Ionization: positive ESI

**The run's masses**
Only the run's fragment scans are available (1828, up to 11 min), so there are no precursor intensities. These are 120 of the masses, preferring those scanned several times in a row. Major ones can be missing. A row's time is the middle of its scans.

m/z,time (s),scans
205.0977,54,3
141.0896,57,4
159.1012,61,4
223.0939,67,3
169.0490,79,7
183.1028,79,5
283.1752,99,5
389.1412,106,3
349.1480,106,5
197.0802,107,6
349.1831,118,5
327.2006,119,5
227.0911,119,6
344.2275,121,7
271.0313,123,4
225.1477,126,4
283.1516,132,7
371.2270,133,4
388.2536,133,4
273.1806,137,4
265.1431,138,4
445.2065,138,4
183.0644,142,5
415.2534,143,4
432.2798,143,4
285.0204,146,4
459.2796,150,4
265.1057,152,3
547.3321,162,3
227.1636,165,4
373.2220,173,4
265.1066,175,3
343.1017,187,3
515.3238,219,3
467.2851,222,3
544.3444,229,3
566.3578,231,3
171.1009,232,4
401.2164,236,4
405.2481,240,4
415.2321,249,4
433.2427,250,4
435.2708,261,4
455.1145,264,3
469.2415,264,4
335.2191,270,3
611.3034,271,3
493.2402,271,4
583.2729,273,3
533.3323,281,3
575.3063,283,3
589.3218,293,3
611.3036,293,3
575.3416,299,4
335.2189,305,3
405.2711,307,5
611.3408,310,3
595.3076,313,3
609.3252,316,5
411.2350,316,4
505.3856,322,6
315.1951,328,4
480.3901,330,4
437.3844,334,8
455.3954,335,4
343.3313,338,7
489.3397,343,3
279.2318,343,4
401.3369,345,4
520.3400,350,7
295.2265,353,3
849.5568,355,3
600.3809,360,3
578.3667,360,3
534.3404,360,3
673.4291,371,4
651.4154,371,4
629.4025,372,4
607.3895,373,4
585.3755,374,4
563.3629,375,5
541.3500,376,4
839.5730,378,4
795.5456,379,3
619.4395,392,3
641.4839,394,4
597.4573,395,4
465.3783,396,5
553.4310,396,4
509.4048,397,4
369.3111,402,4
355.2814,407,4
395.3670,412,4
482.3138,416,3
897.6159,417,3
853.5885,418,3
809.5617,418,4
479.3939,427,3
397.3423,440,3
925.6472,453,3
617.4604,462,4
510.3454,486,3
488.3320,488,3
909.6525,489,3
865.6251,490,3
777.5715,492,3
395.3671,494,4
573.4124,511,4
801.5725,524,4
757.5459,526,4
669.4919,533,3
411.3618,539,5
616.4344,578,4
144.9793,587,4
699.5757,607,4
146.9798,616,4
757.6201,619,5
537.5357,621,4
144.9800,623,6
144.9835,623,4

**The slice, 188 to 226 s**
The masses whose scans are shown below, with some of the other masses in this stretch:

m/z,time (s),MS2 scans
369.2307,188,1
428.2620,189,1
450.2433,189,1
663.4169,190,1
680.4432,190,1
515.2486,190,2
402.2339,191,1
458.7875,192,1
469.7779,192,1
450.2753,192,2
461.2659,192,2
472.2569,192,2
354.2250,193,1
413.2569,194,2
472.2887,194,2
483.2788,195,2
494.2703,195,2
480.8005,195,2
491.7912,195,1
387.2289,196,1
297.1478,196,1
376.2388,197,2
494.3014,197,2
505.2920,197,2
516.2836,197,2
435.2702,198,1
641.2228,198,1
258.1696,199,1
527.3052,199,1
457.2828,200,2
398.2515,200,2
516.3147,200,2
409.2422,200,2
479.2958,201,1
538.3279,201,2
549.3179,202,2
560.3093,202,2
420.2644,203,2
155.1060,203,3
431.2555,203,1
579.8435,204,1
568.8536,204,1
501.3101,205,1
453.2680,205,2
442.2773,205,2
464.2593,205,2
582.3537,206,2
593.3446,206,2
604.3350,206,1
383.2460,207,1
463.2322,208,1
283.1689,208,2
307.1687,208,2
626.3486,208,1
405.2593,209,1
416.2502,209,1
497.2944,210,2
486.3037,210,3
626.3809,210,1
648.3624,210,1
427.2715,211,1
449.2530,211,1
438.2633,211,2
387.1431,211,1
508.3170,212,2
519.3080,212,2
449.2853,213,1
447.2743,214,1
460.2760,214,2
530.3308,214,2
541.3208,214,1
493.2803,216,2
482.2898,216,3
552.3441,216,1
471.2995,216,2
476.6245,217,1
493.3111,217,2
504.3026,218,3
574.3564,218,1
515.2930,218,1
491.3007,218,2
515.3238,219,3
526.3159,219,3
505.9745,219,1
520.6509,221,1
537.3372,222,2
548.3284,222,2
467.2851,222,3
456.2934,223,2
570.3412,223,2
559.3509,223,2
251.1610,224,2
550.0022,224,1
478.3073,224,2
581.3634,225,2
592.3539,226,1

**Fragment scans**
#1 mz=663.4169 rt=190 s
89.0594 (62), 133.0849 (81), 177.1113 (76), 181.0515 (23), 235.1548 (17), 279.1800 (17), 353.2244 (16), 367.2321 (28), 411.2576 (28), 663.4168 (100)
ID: Low-mass fragments fit 89.0594 C4H9O2+. Often a marker: 89.0594 (polyethylene glycol unit); isomers are possible. No formula scored well. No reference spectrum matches.

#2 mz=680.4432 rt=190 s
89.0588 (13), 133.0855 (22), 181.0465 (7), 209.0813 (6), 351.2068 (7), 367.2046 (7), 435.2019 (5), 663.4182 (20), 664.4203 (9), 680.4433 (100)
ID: Low-mass fragments fit 89.0588 C4H9O2+. Often a marker: 89.0588 (polyethylene glycol unit); isomers are possible. No formula scored well. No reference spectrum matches.

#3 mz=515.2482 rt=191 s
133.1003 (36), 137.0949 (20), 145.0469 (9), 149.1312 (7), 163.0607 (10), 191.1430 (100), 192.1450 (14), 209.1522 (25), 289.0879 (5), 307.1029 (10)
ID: The ion is C25H39O11+. This scan alone may not settle the call.

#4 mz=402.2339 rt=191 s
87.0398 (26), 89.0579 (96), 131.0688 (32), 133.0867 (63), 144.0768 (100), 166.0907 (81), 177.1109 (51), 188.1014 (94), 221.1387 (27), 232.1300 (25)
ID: No formula scored well. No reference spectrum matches.

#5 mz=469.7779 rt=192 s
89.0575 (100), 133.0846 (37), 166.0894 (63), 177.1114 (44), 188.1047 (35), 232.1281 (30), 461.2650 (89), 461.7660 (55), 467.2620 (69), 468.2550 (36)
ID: No formula scored well. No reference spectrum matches.

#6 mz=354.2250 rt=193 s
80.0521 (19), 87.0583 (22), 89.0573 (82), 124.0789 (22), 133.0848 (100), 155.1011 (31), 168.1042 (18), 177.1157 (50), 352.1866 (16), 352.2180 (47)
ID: No formula scored well. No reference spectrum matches.

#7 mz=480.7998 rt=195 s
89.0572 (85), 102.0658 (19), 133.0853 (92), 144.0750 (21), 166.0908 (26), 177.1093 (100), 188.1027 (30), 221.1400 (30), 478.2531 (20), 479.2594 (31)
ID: Low-mass fragments fit 144.0750 C5H10N3O2+. No formula scored well. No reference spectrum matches.

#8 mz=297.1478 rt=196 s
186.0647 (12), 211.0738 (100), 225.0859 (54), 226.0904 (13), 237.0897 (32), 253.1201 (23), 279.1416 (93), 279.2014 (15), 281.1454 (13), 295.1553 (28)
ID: Best ion formula, uncertain: C19H21O3+.

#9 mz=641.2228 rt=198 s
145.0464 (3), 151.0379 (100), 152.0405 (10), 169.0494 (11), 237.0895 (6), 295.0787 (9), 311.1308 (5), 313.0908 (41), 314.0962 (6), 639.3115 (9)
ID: Ion C33H37O13+, likely [M+H]+ of C33H36O13; structure open.
Peak formulas, by exact mass: 313.0908 C14H17O8+; 311.1308 C12H23O9+; 295.0787 C14H15O7+; 237.0895 C16H13O2+; 151.0379 C8H7O3+

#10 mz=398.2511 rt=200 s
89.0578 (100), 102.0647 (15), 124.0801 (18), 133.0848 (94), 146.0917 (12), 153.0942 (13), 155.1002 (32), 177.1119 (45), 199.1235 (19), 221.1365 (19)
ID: Low-mass fragments fit 102.0647 C3H8N3O+. No formula scored well. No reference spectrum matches.

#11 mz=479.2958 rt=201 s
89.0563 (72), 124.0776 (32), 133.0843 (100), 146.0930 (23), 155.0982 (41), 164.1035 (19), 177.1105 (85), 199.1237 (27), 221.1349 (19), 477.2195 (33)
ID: No formula scored well. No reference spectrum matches.

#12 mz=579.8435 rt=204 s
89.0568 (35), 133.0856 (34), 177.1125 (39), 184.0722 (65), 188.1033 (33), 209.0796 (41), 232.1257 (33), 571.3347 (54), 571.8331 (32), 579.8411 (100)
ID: No formula scored well. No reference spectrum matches.

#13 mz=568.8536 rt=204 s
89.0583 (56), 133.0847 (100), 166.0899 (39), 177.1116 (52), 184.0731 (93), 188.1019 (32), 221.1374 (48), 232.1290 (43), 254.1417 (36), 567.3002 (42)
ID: Low-mass fragments fit 89.0583 C4H9O2+. Often a marker: 89.0583 (polyethylene glycol unit); isomers are possible. No formula scored well. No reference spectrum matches.

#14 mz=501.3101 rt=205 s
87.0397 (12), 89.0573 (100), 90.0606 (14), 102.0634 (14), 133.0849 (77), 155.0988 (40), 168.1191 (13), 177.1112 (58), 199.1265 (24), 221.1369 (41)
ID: No formula scored well. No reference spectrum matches.

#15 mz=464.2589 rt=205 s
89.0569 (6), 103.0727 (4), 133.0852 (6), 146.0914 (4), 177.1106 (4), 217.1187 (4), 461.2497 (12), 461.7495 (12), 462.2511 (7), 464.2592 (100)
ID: Low-mass fragments fit 146.0914 C5H12N3O2+. No formula scored well. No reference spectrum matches.

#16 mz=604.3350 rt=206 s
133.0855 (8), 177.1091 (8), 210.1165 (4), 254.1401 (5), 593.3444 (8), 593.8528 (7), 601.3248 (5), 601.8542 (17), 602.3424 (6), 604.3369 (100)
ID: No formula scored well. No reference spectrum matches.

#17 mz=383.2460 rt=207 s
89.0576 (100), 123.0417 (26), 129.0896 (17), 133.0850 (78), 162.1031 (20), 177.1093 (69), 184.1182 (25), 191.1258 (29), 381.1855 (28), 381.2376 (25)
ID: No formula scored well. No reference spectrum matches.

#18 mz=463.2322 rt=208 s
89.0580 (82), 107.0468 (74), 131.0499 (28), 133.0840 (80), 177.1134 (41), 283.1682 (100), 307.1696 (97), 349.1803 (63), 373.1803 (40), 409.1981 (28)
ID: The ion is C25H35O8+. This scan alone may not settle the call. Much of the strong signal is not assigned to this ion.

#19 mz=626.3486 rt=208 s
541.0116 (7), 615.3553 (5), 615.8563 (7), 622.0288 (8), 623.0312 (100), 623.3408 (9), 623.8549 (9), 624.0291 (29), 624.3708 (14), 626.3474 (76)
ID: Best ion formula, uncertain: C30H53NNaO11+. This ion alone may not settle the call. Much of the strong signal is not assigned to this ion.

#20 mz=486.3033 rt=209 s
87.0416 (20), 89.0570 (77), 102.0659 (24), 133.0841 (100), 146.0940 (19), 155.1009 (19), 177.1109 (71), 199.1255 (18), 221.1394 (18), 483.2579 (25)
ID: Best ion formula, uncertain: C25H44NO8+. This scan alone may not settle the call.

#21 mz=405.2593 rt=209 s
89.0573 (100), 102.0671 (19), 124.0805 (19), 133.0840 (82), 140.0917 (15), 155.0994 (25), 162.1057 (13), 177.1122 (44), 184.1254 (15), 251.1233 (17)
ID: Best ion formula, uncertain: C22H38NaO5+. This scan alone may not settle the call.

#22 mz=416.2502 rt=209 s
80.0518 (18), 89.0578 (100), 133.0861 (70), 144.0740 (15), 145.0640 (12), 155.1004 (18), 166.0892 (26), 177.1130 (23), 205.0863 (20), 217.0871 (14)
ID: No formula scored well. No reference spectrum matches.

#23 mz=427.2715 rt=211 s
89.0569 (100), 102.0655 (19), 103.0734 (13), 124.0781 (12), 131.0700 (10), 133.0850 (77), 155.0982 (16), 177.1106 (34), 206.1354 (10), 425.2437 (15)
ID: Best ion formula, uncertain: C20H43O7S+.

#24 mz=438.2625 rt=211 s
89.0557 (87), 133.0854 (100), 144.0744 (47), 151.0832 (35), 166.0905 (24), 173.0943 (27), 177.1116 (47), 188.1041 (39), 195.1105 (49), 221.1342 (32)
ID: No formula scored well. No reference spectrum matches.

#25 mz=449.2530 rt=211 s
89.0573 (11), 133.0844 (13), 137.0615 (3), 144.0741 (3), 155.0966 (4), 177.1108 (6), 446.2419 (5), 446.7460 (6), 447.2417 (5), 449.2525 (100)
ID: Best ion formula, uncertain: C20H42NaO7S+. This ion alone may not settle the call.

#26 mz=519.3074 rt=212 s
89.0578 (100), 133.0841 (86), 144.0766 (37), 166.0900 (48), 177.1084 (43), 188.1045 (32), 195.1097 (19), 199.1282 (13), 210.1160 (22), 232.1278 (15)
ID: No formula scored well. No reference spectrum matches.

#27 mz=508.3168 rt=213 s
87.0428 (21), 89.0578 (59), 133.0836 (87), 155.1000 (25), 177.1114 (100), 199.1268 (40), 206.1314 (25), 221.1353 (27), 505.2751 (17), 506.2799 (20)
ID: Low-mass fragments fit 87.0428 C4H7O2+. No formula scored well. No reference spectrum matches.

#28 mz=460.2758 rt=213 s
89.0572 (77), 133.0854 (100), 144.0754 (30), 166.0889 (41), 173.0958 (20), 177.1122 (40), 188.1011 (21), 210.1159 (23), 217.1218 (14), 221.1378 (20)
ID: Low-mass fragments fit 144.0754 C5H10N3O2+. No formula scored well. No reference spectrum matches.

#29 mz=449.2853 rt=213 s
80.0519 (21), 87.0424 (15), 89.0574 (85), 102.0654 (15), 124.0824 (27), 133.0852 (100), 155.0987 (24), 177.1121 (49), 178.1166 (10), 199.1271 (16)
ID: Low-mass fragments fit 102.0654 C3H8N3O+. No formula scored well. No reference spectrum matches.

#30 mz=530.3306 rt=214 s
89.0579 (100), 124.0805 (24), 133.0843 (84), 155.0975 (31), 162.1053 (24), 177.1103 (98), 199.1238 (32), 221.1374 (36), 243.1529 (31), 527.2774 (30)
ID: Best ion formula, uncertain: C27H48NO9+. This scan alone may not settle the call. Much of the strong signal is not assigned to this ion.

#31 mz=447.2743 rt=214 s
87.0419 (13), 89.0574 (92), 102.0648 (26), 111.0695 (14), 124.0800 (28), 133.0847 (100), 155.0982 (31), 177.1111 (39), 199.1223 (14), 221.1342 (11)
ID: Best ion formula, uncertain: C26H39O6+. This scan alone may not settle the call. Much of the strong signal is not assigned to this ion.

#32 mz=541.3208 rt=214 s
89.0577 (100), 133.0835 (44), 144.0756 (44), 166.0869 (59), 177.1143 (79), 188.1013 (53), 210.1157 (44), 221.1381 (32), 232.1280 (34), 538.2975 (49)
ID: Best ion formula, uncertain: C25H49O12+. This scan alone may not settle the call. Much of the strong signal is not assigned to this ion.

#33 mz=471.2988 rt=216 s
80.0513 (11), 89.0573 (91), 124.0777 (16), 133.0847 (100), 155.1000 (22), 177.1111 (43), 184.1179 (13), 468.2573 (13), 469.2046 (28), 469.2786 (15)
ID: Best ion formula, uncertain: C21H44NO10+. What was isolated is the M+1 isotope of that ion.

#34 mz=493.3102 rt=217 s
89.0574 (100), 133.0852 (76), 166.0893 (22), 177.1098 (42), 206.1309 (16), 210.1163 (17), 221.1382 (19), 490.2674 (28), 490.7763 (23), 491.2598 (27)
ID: No formula scored well. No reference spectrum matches.

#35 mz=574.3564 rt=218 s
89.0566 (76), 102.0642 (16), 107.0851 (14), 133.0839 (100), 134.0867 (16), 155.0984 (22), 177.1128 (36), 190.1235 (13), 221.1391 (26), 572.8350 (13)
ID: Best ion formula, uncertain: C29H52NO10+. This scan alone may not settle the call. Much of the strong signal is not assigned to this ion.

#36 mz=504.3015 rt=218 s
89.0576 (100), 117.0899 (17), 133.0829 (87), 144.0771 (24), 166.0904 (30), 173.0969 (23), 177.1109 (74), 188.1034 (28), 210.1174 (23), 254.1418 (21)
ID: The ion is C21H46NO12+. This scan alone may not settle the call.

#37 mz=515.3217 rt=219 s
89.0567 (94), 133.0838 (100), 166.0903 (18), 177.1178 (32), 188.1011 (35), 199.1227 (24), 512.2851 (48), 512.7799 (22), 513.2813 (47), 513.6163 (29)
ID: Best ion formula, uncertain: C27H47O9+. Much of the strong signal is not assigned to this ion.

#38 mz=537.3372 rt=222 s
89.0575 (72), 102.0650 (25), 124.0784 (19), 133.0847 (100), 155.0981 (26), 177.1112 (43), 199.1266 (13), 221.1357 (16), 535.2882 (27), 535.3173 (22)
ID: Best ion formula, uncertain: C27H54O6PS+. This scan alone may not settle the call.

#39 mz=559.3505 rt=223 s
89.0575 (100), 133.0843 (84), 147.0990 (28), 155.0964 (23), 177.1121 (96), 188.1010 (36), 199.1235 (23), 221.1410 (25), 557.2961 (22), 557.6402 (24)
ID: Best ion formula, uncertain: C29H51O10+. This scan alone may not settle the call.

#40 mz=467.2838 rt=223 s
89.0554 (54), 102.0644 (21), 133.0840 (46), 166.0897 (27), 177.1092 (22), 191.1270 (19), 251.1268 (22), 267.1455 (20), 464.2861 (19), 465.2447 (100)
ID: Best ion formula, uncertain: C22H43O10+. This scan alone may not settle the call. Much of the strong signal is not assigned to this ion.

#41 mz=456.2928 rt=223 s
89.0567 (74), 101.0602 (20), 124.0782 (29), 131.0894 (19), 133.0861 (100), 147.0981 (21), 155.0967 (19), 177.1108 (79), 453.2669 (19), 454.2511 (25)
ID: No formula scored well. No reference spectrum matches.

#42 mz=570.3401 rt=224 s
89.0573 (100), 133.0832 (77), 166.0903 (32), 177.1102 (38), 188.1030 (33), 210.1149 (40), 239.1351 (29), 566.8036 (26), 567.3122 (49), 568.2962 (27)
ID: No formula scored well. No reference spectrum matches.

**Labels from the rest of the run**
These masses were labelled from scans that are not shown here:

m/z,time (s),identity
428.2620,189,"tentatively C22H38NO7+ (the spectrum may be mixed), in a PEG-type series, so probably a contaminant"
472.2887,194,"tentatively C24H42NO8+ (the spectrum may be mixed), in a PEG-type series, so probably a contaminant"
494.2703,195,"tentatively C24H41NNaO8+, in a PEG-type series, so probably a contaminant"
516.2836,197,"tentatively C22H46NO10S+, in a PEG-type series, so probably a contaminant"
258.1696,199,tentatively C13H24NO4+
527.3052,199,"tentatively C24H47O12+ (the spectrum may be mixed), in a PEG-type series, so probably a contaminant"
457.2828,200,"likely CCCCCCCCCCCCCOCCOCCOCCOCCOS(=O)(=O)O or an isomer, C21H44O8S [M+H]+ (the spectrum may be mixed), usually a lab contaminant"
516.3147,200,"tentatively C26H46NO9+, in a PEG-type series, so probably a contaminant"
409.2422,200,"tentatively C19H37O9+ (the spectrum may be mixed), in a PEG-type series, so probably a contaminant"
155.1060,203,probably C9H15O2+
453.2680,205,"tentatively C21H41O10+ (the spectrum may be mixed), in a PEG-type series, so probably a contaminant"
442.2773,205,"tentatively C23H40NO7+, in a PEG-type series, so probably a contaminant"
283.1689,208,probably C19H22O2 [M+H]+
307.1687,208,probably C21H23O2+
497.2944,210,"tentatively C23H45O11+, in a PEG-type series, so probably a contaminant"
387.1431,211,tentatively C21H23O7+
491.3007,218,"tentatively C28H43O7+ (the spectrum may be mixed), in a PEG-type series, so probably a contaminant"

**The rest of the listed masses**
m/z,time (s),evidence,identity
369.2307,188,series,"likely an ethoxylated polymer, one of a series 44.026 Da apart in neutral mass"
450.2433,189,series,"likely an ethoxylated polymer, one of a series 44.026 Da apart in neutral mass"
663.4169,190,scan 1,no label
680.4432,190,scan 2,no label
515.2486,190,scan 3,probably C25H39O11+
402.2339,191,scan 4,no label
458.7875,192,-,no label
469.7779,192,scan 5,no label
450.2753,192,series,"likely an ethoxylated polymer, one of a series 44.026 Da apart in neutral mass"
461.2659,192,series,"likely an ethoxylated polymer, one of a series 44.026 Da apart in neutral mass"
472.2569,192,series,"likely an ethoxylated polymer, one of a series 44.026 Da apart in neutral mass"
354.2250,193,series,"likely an ethoxylated polymer, one of a series 44.026 Da apart in neutral mass"
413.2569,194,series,"likely an ethoxylated polymer, one of a series 44.026 Da apart in neutral mass"
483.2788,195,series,"likely an ethoxylated polymer, one of a series 44.026 Da apart in neutral mass"
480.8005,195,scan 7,no label
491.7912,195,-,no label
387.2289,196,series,"likely an ethoxylated polymer, one of a series 44.026 Da apart in neutral mass"
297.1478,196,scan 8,tentatively C19H21O3+
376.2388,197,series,"likely an ethoxylated polymer, one of a series 44.026 Da apart in neutral mass"
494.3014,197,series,"likely an ethoxylated polymer, one of a series 44.026 Da apart in neutral mass"
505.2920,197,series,"likely an ethoxylated polymer, one of a series 44.026 Da apart in neutral mass"
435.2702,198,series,"likely an ethoxylated polymer, one of a series 44.026 Da apart in neutral mass"
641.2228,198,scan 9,probably C33H36O13 [M+H]+
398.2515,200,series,"likely an ethoxylated polymer, one of a series 44.026 Da apart in neutral mass"
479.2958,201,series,"likely an ethoxylated polymer, one of a series 44.026 Da apart in neutral mass"
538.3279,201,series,"likely an ethoxylated polymer, one of a series 44.026 Da apart in neutral mass"
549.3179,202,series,"likely an ethoxylated polymer, one of a series 44.026 Da apart in neutral mass"
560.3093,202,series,"likely an ethoxylated polymer, one of a series 44.026 Da apart in neutral mass"
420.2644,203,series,"likely an ethoxylated polymer, one of a series 44.026 Da apart in neutral mass"
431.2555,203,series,"likely an ethoxylated polymer, one of a series 44.026 Da apart in neutral mass"
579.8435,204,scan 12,no label
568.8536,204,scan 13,no label
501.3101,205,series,"likely an ethoxylated polymer, one of a series 44.026 Da apart in neutral mass"
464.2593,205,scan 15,no label
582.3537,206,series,"likely an ethoxylated polymer, one of a series 44.026 Da apart in neutral mass"
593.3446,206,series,"likely an ethoxylated polymer, one of a series 44.026 Da apart in neutral mass"
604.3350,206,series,"likely an ethoxylated polymer, one of a series 44.026 Da apart in neutral mass"
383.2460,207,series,"likely an ethoxylated polymer, one of a series 44.026 Da apart in neutral mass"
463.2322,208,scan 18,probably C25H35O8+ (the spectrum may be mixed)
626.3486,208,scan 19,"tentatively C30H53NNaO11+ (the spectrum may be mixed), in a PEG-type series, so probably a contaminant"
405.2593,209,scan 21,"tentatively C22H38NaO5+, in a PEG-type series, so probably a contaminant"
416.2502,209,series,"likely an ethoxylated polymer, one of a series 44.026 Da apart in neutral mass"
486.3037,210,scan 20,"tentatively C25H44NO8+, in a PEG-type series, so probably a contaminant"
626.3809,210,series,"likely an ethoxylated polymer, one of a series 44.026 Da apart in neutral mass"
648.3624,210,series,"likely an ethoxylated polymer, one of a series 44.026 Da apart in neutral mass"
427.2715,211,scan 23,"tentatively C20H43O7S+, in a PEG-type series, so probably a contaminant"
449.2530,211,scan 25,tentatively C20H42NaO7S+
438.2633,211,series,"likely an ethoxylated polymer, one of a series 44.026 Da apart in neutral mass"
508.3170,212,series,"likely an ethoxylated polymer, one of a series 44.026 Da apart in neutral mass"
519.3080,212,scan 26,no label
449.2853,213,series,"likely an ethoxylated polymer, one of a series 44.026 Da apart in neutral mass"
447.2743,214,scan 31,"tentatively C26H39O6+ (the spectrum may be mixed), in a PEG-type series, so probably a contaminant"
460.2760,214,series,"likely an ethoxylated polymer, one of a series 44.026 Da apart in neutral mass"
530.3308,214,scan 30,"tentatively C27H48NO9+ (the spectrum may be mixed), in a PEG-type series, so probably a contaminant"
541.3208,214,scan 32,"tentatively C25H49O12+ (the spectrum may be mixed), in a PEG-type series, so probably a contaminant"
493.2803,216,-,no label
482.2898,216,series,"likely an ethoxylated polymer, one of a series 44.026 Da apart in neutral mass"
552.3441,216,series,"likely an ethoxylated polymer, one of a series 44.026 Da apart in neutral mass"
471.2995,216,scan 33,"perhaps an isotope peak of C21H44NO10+, in a PEG-type series, so probably a contaminant"
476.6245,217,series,"likely an ethoxylated polymer, one of a series 44.026 Da apart in neutral mass"
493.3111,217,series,"likely an ethoxylated polymer, one of a series 44.026 Da apart in neutral mass"
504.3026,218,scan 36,"probably C21H46NO12+, in a PEG-type series, so probably a contaminant"
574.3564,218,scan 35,"tentatively C29H52NO10+ (the spectrum may be mixed), in a PEG-type series, so probably a contaminant"
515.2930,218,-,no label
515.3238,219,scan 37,"tentatively C27H47O9+ (the spectrum may be mixed), in a PEG-type series, so probably a contaminant"
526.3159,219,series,"likely an ethoxylated polymer, one of a series 44.026 Da apart in neutral mass"
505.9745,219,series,"likely an ethoxylated polymer, one of a series 44.026 Da apart in neutral mass"
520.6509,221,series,"likely an ethoxylated polymer, one of a series 44.026 Da apart in neutral mass"
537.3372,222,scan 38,"tentatively C27H54O6PS+, in a PEG-type series, so probably a contaminant"
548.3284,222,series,"likely an ethoxylated polymer, one of a series 44.026 Da apart in neutral mass"
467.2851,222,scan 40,tentatively C22H43O10+ (the spectrum may be mixed)
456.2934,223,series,"likely an ethoxylated polymer, one of a series 44.026 Da apart in neutral mass"
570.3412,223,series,"likely an ethoxylated polymer, one of a series 44.026 Da apart in neutral mass"
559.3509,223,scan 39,"tentatively C29H51O10+, in a PEG-type series, so probably a contaminant"
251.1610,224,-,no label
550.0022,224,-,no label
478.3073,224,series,"likely an ethoxylated polymer, one of a series 44.026 Da apart in neutral mass"
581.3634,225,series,"likely an ethoxylated polymer, one of a series 44.026 Da apart in neutral mass"
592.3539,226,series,"likely an ethoxylated polymer, one of a series 44.026 Da apart in neutral mass"